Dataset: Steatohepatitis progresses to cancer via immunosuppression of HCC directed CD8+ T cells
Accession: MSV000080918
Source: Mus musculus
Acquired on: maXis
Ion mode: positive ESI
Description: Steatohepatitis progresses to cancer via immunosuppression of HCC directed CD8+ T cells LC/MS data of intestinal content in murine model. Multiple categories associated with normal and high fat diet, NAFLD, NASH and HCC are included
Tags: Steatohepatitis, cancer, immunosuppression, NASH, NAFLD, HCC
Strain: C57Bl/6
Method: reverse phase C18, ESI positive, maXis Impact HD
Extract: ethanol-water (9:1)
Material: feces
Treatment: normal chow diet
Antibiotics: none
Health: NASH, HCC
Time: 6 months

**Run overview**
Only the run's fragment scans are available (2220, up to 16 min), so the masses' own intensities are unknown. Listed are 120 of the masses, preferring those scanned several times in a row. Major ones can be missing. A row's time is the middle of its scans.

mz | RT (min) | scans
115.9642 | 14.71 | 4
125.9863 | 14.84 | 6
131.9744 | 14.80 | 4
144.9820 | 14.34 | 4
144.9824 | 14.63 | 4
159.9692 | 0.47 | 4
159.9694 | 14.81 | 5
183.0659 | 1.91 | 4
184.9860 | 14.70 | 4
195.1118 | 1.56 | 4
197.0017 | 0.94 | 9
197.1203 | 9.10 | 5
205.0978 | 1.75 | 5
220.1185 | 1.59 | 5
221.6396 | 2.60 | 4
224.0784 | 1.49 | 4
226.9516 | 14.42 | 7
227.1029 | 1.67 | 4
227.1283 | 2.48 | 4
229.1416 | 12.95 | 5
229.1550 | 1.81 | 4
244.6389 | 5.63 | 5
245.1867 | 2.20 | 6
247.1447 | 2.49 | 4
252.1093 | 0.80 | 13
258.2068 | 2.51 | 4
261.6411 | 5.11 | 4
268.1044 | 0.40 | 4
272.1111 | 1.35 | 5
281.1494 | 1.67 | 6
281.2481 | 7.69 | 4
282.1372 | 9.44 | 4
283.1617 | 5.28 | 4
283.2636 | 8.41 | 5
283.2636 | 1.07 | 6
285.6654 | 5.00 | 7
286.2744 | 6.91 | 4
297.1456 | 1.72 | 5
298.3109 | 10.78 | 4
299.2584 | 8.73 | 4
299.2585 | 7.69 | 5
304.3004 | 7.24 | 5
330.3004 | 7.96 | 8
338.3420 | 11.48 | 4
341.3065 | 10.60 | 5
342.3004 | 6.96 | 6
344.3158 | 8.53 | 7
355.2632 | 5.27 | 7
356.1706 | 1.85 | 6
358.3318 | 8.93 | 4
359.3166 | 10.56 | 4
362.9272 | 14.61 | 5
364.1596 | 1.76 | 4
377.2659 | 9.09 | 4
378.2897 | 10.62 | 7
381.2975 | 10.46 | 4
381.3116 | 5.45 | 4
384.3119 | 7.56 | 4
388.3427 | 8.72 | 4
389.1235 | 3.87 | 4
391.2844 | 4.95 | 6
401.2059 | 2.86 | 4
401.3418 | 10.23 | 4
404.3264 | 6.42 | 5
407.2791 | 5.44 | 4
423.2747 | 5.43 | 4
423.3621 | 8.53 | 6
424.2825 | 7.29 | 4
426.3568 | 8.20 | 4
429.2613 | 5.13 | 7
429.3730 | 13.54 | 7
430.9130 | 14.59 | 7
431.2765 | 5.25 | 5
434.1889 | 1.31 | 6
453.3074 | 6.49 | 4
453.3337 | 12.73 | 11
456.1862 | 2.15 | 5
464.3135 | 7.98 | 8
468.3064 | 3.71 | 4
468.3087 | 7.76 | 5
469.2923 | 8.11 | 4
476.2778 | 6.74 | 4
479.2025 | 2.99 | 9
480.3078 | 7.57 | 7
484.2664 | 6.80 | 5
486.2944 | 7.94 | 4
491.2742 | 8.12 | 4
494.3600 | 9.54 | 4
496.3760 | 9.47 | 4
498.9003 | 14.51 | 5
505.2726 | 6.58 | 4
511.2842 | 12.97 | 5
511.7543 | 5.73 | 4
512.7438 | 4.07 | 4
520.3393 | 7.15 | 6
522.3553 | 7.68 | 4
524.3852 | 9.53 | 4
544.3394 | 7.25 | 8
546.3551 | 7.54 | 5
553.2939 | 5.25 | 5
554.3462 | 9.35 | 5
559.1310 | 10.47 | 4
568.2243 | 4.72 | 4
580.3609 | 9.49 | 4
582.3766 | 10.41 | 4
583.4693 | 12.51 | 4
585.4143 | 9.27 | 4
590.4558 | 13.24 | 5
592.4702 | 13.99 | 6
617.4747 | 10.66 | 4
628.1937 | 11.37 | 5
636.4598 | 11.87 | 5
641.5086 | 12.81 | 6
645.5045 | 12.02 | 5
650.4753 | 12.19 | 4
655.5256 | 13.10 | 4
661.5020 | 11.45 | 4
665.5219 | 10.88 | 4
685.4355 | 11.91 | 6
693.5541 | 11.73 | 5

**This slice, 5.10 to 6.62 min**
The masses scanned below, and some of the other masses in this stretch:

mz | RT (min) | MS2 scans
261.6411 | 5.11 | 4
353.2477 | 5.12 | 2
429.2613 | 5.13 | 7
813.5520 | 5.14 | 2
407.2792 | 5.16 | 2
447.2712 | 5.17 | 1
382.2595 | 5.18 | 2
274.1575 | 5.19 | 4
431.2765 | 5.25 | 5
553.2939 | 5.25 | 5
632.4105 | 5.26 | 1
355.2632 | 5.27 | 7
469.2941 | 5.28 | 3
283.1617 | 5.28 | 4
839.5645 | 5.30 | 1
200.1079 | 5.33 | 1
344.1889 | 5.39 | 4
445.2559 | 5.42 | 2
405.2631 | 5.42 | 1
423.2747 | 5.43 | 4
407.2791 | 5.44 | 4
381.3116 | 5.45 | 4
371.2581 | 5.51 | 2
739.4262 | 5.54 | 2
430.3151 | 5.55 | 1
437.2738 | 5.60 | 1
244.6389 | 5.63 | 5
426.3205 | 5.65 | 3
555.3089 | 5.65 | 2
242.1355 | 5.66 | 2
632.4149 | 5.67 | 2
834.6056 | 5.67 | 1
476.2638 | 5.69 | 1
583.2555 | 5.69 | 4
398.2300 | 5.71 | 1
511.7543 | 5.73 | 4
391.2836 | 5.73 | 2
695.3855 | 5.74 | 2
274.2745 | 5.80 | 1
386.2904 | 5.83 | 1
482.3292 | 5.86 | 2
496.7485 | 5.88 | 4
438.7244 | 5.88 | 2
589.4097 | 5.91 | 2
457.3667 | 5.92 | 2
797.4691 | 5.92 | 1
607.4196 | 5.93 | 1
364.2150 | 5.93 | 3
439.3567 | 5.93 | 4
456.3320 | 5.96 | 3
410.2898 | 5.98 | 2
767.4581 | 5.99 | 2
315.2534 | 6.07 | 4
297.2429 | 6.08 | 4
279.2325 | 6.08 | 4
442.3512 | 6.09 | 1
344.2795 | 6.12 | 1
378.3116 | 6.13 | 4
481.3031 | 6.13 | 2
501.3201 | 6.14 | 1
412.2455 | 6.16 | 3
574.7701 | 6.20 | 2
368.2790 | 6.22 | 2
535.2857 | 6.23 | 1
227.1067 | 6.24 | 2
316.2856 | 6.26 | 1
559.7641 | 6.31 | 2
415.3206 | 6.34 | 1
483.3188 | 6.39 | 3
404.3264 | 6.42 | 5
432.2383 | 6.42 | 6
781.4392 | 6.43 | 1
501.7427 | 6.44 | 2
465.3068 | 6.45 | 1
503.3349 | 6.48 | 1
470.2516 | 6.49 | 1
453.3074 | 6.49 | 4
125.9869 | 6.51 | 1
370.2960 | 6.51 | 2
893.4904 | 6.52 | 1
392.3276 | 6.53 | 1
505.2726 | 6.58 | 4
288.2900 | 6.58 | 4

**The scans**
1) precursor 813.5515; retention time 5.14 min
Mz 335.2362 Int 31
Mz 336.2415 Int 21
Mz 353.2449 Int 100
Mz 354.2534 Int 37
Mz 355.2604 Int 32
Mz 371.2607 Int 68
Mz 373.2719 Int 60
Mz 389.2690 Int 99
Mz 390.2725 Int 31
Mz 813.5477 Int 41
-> Best ion formula, uncertain: C48H77O10+. Class: Steroids and steroid derivatives.
Annotated peaks:
  813.5477 C48H77O10+ precursor
  389.2690 C24H37O4+
  373.2719 C24H37O3+
  371.2607 C24H35O3+
  355.2604 C24H35O2+
  353.2449 C24H33O2+
  335.2362 C24H31O+

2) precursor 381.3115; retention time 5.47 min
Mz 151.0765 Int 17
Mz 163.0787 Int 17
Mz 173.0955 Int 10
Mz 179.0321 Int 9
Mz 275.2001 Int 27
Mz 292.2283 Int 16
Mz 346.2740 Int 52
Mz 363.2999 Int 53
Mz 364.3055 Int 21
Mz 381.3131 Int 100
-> Best ion formula, uncertain: C22H41N2O3+. This scan alone may not settle the call.
Annotated peaks:
  381.3131 C22H41N2O3+ precursor
  363.2999 C22H39N2O2+ (H2O lost)
  346.2740 C22H36NO2+ (H2O + NH3 lost)
  292.2283 C18H30NO2+ (C4H11NO lost)
  173.0955 C12H13O+
  151.0765 C9H11O2+

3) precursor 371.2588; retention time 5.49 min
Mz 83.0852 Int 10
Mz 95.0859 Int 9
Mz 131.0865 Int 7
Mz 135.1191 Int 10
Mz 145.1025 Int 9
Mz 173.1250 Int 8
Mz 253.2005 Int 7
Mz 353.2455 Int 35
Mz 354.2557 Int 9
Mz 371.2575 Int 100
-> Best ion formula, uncertain: C24H35O3+.
Annotated peaks:
  371.2575 C24H35O3+ precursor
  353.2455 C24H33O2+ (H2O lost)
  145.1025 C11H13+
  131.0865 C10H11+
  95.0859 C7H11+
  83.0852 C6H11+

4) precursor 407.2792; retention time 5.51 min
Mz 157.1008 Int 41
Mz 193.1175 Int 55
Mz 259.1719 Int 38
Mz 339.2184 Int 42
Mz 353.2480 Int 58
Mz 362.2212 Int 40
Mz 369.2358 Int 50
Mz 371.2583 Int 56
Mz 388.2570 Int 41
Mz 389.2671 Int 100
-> Best ion formula, uncertain: C24H39O5+. Much of the strong signal is not assigned to this ion.

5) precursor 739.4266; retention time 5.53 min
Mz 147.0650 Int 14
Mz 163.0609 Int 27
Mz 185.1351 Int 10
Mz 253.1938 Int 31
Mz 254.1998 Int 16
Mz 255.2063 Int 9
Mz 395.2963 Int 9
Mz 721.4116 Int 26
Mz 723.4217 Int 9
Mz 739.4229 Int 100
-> Mass differences fit H2O to 721.4116. Formula: undetermined. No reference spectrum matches.

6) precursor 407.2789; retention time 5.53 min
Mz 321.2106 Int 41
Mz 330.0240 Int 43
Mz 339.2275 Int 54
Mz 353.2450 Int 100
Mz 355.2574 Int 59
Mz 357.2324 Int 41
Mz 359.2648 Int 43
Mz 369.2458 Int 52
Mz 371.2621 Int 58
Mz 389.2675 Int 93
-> Best ion formula, uncertain: C24H39O5+. Much of the strong signal is not assigned to this ion.

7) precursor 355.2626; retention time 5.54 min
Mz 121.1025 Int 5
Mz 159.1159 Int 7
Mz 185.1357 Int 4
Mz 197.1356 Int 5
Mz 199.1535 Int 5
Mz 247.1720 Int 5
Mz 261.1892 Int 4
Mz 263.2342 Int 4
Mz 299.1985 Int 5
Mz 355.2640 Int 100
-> Composition C24H35O2+; not identified further. This scan alone may not settle the call.

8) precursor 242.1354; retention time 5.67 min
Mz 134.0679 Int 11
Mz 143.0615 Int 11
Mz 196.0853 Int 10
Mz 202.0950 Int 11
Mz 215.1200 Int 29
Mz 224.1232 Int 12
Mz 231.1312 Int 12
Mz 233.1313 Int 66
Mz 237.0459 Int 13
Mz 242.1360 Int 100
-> Mass differences fit H2O to 224.1232. Formula: undetermined. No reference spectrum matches.

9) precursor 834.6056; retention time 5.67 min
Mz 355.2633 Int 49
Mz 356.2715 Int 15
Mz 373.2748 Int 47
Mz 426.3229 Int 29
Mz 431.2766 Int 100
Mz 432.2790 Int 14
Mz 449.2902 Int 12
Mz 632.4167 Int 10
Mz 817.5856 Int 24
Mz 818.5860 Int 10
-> Composition C48H84NO10+; not identified further. Class: Steroids and steroid derivatives.
Annotated peaks:
  817.5856 C48H81O10+ (NH3 lost)
  632.4167 C36H58NO8+
  449.2902 C26H41O6+
  426.3229 C24H44NO5+
  373.2748 C24H37O3+
  355.2633 C24H35O2+

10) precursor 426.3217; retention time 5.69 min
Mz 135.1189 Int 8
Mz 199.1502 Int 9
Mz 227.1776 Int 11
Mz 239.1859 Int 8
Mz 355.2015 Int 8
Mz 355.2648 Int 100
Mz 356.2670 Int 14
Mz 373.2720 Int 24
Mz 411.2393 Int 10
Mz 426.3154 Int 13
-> Tentatively cholic acid, CC(CCC(=O)O)C1CCC2C3C(O)CC4CC(O)CCC4(C)C3CC(O)C12C or a related isomer (C24H40O5, [M+NH4]+). Class: Steroids and steroid derivatives.
Annotated peaks:
  373.2720 C24H37O3+ (2 H2O + NH3 lost)
  355.2648 C24H35O2+
  227.1776 C17H23+
Possible structures for C24H40O5 [M+NH4]+ (probability):
  cholic acid, CC(CCC(=O)O)C1CCC2C3C(O)CC4CC(O)CCC4(C)C3CC(O)C12C (7%)
  1beta,3alpha,7alpha-Trihydroxy-5beta-cholan-24-oic Acid, CC(CCC(=O)O)C1CCC2C3C(O)CC4CC(O)CC(O)C4(C)C3CCC12C (4%)
  avicholic acid, CC(CCC(=O)O)C1C(O)CC2C3C(O)CC4CC(O)CCC4(C)C3CCC21C (4%)
  something else (85%)

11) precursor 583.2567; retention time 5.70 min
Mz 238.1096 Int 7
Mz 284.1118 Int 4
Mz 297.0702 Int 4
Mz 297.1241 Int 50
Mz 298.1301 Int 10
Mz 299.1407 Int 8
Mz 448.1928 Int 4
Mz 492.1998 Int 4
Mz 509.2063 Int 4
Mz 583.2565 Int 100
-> Best ion formula, uncertain: C33H35N4O6+.
Annotated peaks:
  583.2565 C33H35N4O6+ precursor
  509.2063 C31H29N2O5+ (C2H6N2O lost)
  448.1928 C30H26NO3+ (C3H9N3O3 lost)
  284.1118 C13H18NO6+

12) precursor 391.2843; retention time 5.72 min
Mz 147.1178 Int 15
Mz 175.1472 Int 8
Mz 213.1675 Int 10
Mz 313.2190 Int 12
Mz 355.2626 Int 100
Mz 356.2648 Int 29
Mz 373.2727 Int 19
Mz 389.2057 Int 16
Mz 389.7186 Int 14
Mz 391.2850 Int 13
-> Ion C24H39O4+, likely [M+H]+ of C24H38O4; structure open. Class: Steroids and steroid derivatives.
Annotated peaks:
  391.2850 C24H39O4+ precursor
  373.2727 C24H37O3+ (H2O lost)
  355.2626 C24H35O2+ (2 H2O lost)
  313.2190 C21H29O2+
  175.1472 C13H19+
  147.1178 C11H15+

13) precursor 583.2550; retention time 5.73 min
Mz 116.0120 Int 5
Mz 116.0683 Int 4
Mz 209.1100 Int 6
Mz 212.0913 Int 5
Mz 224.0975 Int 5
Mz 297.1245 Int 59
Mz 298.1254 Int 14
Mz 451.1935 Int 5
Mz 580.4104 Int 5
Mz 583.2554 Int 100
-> Best ion formula, uncertain: C33H35N4O6+.
Annotated peaks:
  583.2554 C33H35N4O6+ precursor
  212.0913 C10H14NO4+

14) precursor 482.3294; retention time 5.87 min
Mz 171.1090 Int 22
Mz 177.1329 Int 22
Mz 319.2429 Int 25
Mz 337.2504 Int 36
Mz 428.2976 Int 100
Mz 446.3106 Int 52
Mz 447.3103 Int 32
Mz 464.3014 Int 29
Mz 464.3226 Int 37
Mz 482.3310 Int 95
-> Tentatively CSCCNC(=O)CCC(C)C1CCC2C3C(O)CC4CC(O)CCC4(C)C3CC(O)C12C or a related isomer (C27H47NO4S, [M+H]+). Class: Steroids and steroid derivatives. This scan alone may not settle the call.
Annotated peaks:
  482.3310 C27H48NO4S+ precursor
  464.3226 C27H46NO3S+ (H2O lost)
  446.3106 C27H44NO2S+ (2 H2O lost)
  428.2976 C27H42NOS+ (3 H2O lost)
  337.2504 C24H33O+
Possible structures for C27H47NO4S [M+H]+ (probability):
  CSCCNC(=O)CCC(C)C1CCC2C3C(O)CC4CC(O)CCC4(C)C3CC(O)C12C (37%)
  CSCCNC(=O)CCC(C)C1CCC2C3C(O)C(O)C4CC(O)CCC4(C)C3CCC12C (11%)
  something else (52%)

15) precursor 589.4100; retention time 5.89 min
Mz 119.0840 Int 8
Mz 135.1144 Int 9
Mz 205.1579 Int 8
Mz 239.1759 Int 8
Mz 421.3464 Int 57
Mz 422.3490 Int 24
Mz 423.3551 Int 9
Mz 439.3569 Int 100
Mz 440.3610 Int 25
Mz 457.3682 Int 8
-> Ion C35H57O7+, likely [M+H]+ of C35H56O7; structure open.
Annotated peaks:
  457.3682 C30H49O3+ (C5H8O4 lost)
  439.3569 C30H47O2+ (C5H10O5 lost)
  421.3464 C30H45O+ (C5H12O6 lost)
  205.1579 C14H21O+
  119.0840 C9H11+

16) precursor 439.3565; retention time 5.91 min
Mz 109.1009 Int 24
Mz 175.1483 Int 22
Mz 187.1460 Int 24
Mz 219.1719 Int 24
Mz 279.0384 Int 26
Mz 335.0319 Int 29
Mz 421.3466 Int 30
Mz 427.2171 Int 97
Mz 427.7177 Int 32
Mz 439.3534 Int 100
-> Best ion formula, uncertain: C30H47O2+.
Annotated peaks:
  439.3534 C30H47O2+ precursor
  421.3466 C30H45O+ (H2O lost)
  219.1719 C15H23O+
  187.1460 C14H19+
  175.1483 C13H19+
  109.1009 C8H13+

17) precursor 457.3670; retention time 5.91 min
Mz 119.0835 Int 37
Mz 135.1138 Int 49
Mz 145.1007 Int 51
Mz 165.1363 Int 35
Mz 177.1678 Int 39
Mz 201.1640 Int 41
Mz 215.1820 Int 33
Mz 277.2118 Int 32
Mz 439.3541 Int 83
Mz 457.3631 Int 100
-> Composition C30H49O3+; not identified further.

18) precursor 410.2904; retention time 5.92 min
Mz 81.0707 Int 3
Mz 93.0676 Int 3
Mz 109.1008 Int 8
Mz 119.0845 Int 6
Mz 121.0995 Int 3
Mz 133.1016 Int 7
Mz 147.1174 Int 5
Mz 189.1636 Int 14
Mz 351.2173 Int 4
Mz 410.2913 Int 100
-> Best ion formula, uncertain: C23H40NO5+.
Annotated peaks:
  410.2913 C23H40NO5+ precursor
  351.2173 C20H31O5+ (C3H9N lost)
  189.1636 C14H21+
  147.1174 C11H15+
  133.1016 C10H13+
  121.0995 C9H13+
  119.0845 C9H11+
  109.1008 C8H13+
  81.0707 C6H9+

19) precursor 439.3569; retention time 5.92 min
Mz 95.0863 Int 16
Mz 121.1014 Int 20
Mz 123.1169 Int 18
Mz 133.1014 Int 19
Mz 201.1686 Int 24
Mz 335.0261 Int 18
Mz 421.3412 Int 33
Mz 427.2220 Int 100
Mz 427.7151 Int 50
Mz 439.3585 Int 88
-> Best ion formula, uncertain: C30H47O2+. Much of the strong signal is not assigned to this ion.

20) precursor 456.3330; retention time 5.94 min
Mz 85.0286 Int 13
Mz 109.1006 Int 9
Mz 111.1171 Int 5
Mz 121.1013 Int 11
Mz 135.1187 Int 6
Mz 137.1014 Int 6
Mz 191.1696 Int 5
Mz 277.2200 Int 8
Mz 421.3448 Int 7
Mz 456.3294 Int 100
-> Best ion formula, uncertain: C25H46NO6+. This scan alone may not settle the call.

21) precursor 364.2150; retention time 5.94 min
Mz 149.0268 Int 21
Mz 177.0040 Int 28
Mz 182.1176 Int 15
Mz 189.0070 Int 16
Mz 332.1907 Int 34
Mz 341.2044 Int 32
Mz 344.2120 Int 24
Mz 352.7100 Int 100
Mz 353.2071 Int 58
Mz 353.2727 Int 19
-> Mass differences fit CH4O to 332.1907. Formula: undetermined. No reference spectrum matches.

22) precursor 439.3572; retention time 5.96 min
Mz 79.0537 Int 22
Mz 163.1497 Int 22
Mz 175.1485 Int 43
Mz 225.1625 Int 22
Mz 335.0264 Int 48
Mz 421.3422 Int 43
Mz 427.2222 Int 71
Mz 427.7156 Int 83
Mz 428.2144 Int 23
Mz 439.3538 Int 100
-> Best ion formula, uncertain: C30H47O2+. Much of the strong signal is not assigned to this ion.

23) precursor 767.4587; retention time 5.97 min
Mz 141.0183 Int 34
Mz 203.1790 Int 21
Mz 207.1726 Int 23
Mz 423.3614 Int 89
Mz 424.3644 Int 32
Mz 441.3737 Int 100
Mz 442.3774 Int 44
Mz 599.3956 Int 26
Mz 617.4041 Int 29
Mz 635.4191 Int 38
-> Tentatively Soyasaponin IV, CC1(C)CC(O)C2(C)CCC3(C)C(=CCC4C5(C)CCC(OC6OC(C(=O)O)C(O)C(O)C6OC6OCC(O)C(O)C6O)C(C)(CO)C5CCC43C)C2C1 or a related isomer (C41H66O13, [M+H]+).
Annotated peaks:
  635.4191 C36H59O9+ (C5H8O4 lost)
  441.3737 C30H49O2+
  423.3614 C30H47O+
  207.1726 C14H23O+
  203.1790 C15H23+
  141.0183 C6H5O4+
Possible structures for C41H66O13 [M+H]+ (probability):
  Soyasaponin IV, CC1(C)CC(O)C2(C)CCC3(C)C(=CCC4C5(C)CCC(OC6OC(C(=O)O)C(O)C(O)C6OC6OCC(O)C(O)C6O)C(C)(CO)C5CCC43C)C2C1 (16%)
  something else (84%)

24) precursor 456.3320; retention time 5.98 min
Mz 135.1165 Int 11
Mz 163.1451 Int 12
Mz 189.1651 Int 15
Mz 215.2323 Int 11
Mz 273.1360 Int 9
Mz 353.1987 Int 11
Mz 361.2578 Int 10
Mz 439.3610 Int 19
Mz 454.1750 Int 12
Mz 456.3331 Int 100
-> Best ion formula, uncertain: C25H46NO6+. This scan alone may not settle the call.

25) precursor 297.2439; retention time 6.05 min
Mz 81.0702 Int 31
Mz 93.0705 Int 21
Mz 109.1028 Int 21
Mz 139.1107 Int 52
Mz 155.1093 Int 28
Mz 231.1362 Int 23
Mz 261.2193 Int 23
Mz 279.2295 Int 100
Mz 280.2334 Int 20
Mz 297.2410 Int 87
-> Best ion formula, uncertain: C18H33O3+.
Annotated peaks:
  297.2410 C18H33O3+ precursor
  279.2295 C18H31O2+ (H2O lost)
  261.2193 C18H29O+ (2 H2O lost)
  139.1107 C9H15O+ (C9H18O2 lost)
  109.1028 C8H13+ (C10H20O3 lost)
  93.0705 C7H9+
  81.0702 C6H9+

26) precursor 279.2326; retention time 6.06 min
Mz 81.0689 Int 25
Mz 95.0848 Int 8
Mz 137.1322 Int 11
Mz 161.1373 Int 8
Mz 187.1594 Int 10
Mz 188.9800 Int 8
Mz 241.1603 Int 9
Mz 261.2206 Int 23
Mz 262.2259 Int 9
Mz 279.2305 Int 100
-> Composition C18H31O2+; not identified further.

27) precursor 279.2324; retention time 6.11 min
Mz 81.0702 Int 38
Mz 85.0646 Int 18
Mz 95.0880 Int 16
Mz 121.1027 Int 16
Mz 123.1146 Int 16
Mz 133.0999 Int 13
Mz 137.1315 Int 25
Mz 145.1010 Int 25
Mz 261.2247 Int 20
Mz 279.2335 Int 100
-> Composition C18H31O2+; not identified further.

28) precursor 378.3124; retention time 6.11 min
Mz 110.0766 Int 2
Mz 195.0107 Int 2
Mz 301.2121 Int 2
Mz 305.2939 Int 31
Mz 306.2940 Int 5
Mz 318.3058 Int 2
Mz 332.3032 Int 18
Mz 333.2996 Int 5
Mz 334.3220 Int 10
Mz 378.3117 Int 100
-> Ion C22H40N3O2+, likely [M+H]+ of C22H39N3O2; structure open. Class: Carboxylic acids and derivatives. This scan alone may not settle the call.
Annotated peaks:
  378.3117 C22H40N3O2+ precursor
  334.3220 C21H40N3+ (CO2 lost)
  332.3032 C21H38N3+ (CH2O2 lost)
  305.2939 C20H37N2+ (C2H3NO2 lost)
Possible structures for C22H39N3O2 [M+H]+ (probability):
  CCCCCCCCCCCCCCCC1NC(C(=O)O)Cc2[nH]cnc21 (in silico) (17%)
  something else (83%)

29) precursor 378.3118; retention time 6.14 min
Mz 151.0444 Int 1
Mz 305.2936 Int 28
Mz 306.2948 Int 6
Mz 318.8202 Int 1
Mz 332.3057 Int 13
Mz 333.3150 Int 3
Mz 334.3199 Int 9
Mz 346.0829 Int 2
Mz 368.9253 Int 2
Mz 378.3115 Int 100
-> Ion C22H40N3O2+, likely [M+H]+ of C22H39N3O2; structure open. Class: Carboxylic acids and derivatives.
Annotated peaks:
  378.3115 C22H40N3O2+ precursor
  334.3199 C21H40N3+ (CO2 lost)
  332.3057 C21H38N3+ (CH2O2 lost)
  305.2936 C20H37N2+ (C2H3NO2 lost)
Possible structures for C22H39N3O2 [M+H]+ (probability):
  CCCCCCCCCCCCCCCC1NC(C(=O)O)Cc2[nH]cnc21 (in silico) (19%)
  something else (81%)

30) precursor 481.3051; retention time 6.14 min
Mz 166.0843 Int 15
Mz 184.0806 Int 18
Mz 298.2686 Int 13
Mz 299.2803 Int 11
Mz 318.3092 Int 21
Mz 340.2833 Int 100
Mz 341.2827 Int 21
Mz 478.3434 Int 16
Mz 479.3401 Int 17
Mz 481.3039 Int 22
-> Mass differences fit C2H8NO4P to 340.2833. Formula: undetermined. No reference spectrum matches.

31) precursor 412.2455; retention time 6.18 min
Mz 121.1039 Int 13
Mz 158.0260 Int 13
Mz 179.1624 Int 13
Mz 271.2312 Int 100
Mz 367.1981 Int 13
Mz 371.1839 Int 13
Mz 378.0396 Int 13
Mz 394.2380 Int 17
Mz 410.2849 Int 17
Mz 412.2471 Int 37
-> Best ion formula, uncertain: C18H39NO7P+. This scan alone may not settle the call. Much of the strong signal is not assigned to this ion.

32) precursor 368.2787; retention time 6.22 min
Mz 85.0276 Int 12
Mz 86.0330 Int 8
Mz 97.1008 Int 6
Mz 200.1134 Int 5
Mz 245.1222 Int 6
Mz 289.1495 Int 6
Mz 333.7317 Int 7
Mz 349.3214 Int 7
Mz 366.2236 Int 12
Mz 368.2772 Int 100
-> Best ion formula, uncertain: C21H38NO4+. This scan alone may not settle the call.

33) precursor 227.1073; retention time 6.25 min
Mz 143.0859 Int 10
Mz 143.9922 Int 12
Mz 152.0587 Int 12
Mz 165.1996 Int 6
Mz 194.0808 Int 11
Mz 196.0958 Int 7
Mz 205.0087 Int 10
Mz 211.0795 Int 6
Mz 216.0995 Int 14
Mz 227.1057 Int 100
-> Composition C15H15O2+; not identified further. This scan alone may not settle the call.

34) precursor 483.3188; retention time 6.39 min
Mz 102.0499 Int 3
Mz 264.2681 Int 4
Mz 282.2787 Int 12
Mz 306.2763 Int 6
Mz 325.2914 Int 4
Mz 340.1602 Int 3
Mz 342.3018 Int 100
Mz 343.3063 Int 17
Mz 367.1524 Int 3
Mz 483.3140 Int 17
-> Probably PE-Cer 20:0;O3, C22H47N2O7P, as [M+H]+.
Annotated peaks:
  483.3140 C22H48N2O7P+ precursor
  342.3018 C20H40NO3+ (C2H8NO4P lost)
  306.2763 C20H36NO+
  282.2787 C18H36NO+

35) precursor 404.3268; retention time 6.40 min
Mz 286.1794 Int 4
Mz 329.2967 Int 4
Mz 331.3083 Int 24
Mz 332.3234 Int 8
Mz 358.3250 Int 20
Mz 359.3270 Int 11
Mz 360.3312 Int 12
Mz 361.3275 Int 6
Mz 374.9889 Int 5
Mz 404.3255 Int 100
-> Composition C24H42N3O2+; not identified further. This scan alone may not settle the call.

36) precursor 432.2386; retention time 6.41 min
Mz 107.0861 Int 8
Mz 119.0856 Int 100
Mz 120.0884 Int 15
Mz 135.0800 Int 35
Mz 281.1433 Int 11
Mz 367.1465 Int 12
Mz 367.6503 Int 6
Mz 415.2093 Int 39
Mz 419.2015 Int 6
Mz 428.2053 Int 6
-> Best ion formula, uncertain: C24H34NO6+.
Annotated peaks:
  415.2093 C24H31O6+ (NH3 lost)
  135.0800 C9H11O+
  119.0856 C9H11+
  107.0861 C8H11+

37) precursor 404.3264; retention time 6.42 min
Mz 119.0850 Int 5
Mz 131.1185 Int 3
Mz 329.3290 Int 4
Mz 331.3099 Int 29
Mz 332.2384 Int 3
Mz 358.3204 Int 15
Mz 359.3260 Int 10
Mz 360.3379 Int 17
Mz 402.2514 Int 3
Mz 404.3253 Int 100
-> Ion C24H42N3O2+, likely [M+H]+ of C24H41N3O2; structure open. Class: Carboxylic acids and derivatives. This scan alone may not settle the call.
Annotated peaks:
  404.3253 C24H42N3O2+ precursor
  360.3379 C23H42N3+ (CO2 lost)
  358.3204 C23H40N3+ (CH2O2 lost)
  331.3099 C22H39N2+ (C2H3NO2 lost)
  131.1185 C6H15N2O+
  119.0850 C9H11+
Possible structures for C24H41N3O2 [M+H]+ (probability):
  CCCCCCCCC=CCCCCCCCC1NC(C(=O)O)Cc2[nH]cnc21 (in silico) (18%)
  something else (82%)

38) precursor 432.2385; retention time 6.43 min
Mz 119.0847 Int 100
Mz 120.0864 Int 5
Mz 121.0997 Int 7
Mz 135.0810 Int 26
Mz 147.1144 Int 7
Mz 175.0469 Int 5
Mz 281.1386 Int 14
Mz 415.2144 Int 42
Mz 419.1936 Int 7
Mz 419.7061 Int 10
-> Best ion formula, uncertain: C24H34NO6+.
Annotated peaks:
  415.2144 C24H31O6+ (NH3 lost)
  281.1386 C15H21O5+ (C9H13NO lost)
  135.0810 C9H11O+
  121.0997 C9H13+
  119.0847 C9H11+

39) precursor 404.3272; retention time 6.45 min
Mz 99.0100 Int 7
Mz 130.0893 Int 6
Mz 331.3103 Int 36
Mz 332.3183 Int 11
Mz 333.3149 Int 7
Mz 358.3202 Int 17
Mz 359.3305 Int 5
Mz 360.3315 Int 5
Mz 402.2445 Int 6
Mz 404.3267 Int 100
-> Composition C24H42N3O2+; not identified further. This scan alone may not settle the call.

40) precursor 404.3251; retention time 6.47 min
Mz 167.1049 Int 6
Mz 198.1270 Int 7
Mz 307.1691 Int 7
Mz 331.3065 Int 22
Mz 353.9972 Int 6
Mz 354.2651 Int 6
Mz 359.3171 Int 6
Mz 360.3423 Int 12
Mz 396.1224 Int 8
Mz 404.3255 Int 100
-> Best ion formula, uncertain: C24H42N3O2+. This scan alone may not settle the call.

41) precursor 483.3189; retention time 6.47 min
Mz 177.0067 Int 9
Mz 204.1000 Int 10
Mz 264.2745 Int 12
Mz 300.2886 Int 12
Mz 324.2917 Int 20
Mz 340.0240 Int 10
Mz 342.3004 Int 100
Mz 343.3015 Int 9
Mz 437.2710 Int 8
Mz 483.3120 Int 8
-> Best ion formula, uncertain: C22H48N2O7P+. This scan alone may not settle the call.
Annotated peaks:
  342.3004 C20H40NO3+ (C2H8NO4P lost)
  324.2917 C20H38NO2+
  300.2886 C18H38NO2+ (C4H10NO5P lost)
  204.1000 C12H14NO2+
  177.0067 C4H6N2O4P+

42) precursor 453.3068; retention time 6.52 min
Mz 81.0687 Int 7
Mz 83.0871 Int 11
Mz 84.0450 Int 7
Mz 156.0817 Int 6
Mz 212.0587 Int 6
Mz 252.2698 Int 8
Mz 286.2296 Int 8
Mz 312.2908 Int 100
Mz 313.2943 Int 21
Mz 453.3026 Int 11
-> Mass differences fit C2H8NO4P to 312.2908. Fragments with one fitting formula: 84.0450 C4H6NO+, 83.0871 C6H11+. Formula: undetermined. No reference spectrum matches.

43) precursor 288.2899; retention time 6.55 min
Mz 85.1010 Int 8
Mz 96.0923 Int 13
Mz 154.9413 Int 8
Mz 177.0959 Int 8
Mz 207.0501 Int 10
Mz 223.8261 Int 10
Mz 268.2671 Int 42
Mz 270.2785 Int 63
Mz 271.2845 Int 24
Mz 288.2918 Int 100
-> Best ion formula, uncertain: C17H38NO2+.

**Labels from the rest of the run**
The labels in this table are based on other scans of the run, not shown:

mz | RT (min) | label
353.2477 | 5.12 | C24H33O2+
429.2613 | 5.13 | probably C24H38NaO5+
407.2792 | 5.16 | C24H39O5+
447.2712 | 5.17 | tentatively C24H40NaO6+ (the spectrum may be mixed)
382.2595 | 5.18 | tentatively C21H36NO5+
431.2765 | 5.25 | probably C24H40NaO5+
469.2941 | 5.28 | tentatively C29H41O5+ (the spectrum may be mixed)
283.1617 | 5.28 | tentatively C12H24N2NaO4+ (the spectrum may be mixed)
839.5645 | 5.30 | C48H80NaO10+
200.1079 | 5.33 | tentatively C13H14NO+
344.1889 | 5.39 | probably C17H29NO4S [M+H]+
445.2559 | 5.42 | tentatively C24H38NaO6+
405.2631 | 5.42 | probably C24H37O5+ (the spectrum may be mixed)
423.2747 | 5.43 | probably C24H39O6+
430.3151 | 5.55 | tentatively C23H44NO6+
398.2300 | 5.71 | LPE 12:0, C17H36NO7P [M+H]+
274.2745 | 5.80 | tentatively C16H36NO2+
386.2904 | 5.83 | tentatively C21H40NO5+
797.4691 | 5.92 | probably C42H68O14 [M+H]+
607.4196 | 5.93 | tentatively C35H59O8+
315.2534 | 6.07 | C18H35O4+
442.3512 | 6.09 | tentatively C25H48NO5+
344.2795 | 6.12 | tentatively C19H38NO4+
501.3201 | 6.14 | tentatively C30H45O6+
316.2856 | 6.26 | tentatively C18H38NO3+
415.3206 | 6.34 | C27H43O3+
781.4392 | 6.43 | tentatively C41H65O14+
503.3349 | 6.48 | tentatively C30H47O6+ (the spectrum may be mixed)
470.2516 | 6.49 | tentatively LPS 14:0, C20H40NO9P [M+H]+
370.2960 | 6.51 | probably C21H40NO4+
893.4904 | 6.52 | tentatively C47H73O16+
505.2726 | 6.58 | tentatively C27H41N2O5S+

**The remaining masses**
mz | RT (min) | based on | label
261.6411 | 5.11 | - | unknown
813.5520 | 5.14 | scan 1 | tentatively C48H77O10+
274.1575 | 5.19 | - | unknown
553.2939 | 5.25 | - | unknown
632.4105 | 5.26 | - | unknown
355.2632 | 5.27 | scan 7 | probably C24H35O2+
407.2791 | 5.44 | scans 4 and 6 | tentatively C24H39O5+ (the spectrum may be mixed)
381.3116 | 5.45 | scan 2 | tentatively C22H41N2O3+
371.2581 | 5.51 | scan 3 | tentatively C24H35O3+
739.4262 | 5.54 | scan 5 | unknown
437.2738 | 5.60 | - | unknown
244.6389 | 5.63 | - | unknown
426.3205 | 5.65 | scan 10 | tentatively cholic acid or an isomer, C24H40O5 [M+NH4]+
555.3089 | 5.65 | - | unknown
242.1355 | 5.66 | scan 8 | unknown
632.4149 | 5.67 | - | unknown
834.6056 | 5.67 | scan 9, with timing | probably [2M+NH4]+ of the molecule that gives 426.3205 (tentatively cholic acid or an isomer)
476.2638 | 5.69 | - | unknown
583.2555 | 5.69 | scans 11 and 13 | tentatively C33H35N4O6+
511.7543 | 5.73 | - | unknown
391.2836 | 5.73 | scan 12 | probably C24H38O4 [M+H]+
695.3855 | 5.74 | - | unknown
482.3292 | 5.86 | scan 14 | tentatively CSCCNC(=O)CCC(C)C1CCC2C3C(O)CC4CC(O)CCC4(C)C3CC(O)C12C or an isomer, C27H47NO4S [M+H]+
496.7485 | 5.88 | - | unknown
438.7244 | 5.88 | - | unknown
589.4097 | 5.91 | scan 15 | probably C35H56O7 [M+H]+
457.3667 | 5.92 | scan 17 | probably C30H49O3+
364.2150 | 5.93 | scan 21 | unknown
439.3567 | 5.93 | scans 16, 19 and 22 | tentatively C30H47O2+
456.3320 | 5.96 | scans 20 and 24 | tentatively C25H46NO6+
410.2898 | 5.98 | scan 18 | tentatively C23H40NO5+
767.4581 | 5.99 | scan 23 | tentatively Soyasaponin IV or an isomer, C41H66O13 [M+H]+
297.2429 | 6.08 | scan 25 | tentatively C18H33O3+
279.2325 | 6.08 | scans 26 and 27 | probably C18H31O2+
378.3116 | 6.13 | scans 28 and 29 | probably C22H39N3O2 [M+H]+
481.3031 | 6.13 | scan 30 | unknown
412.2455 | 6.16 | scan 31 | tentatively C18H39NO7P+ (the spectrum may be mixed)
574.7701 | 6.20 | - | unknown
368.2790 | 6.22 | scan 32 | tentatively C21H38NO4+
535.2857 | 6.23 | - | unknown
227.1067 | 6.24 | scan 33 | probably C15H15O2+
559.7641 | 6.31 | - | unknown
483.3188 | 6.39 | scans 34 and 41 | likely PE-Cer 20:0;O3, C22H47N2O7P [M+H]+
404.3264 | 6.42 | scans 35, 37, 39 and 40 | probably C24H41N3O2 [M+H]+
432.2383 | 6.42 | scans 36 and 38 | tentatively C24H34NO6+
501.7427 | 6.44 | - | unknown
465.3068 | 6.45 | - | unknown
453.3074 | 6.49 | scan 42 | unknown
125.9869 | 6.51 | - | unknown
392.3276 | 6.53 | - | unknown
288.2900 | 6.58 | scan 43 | tentatively C17H38NO2+

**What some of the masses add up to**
- At 5.65 min, 2 masses probably come from one molecule, tentatively cholic acid or an isomer (C24H40O5): 426.3205 [M+NH4]+ and 834.6056 [2M+NH4]+.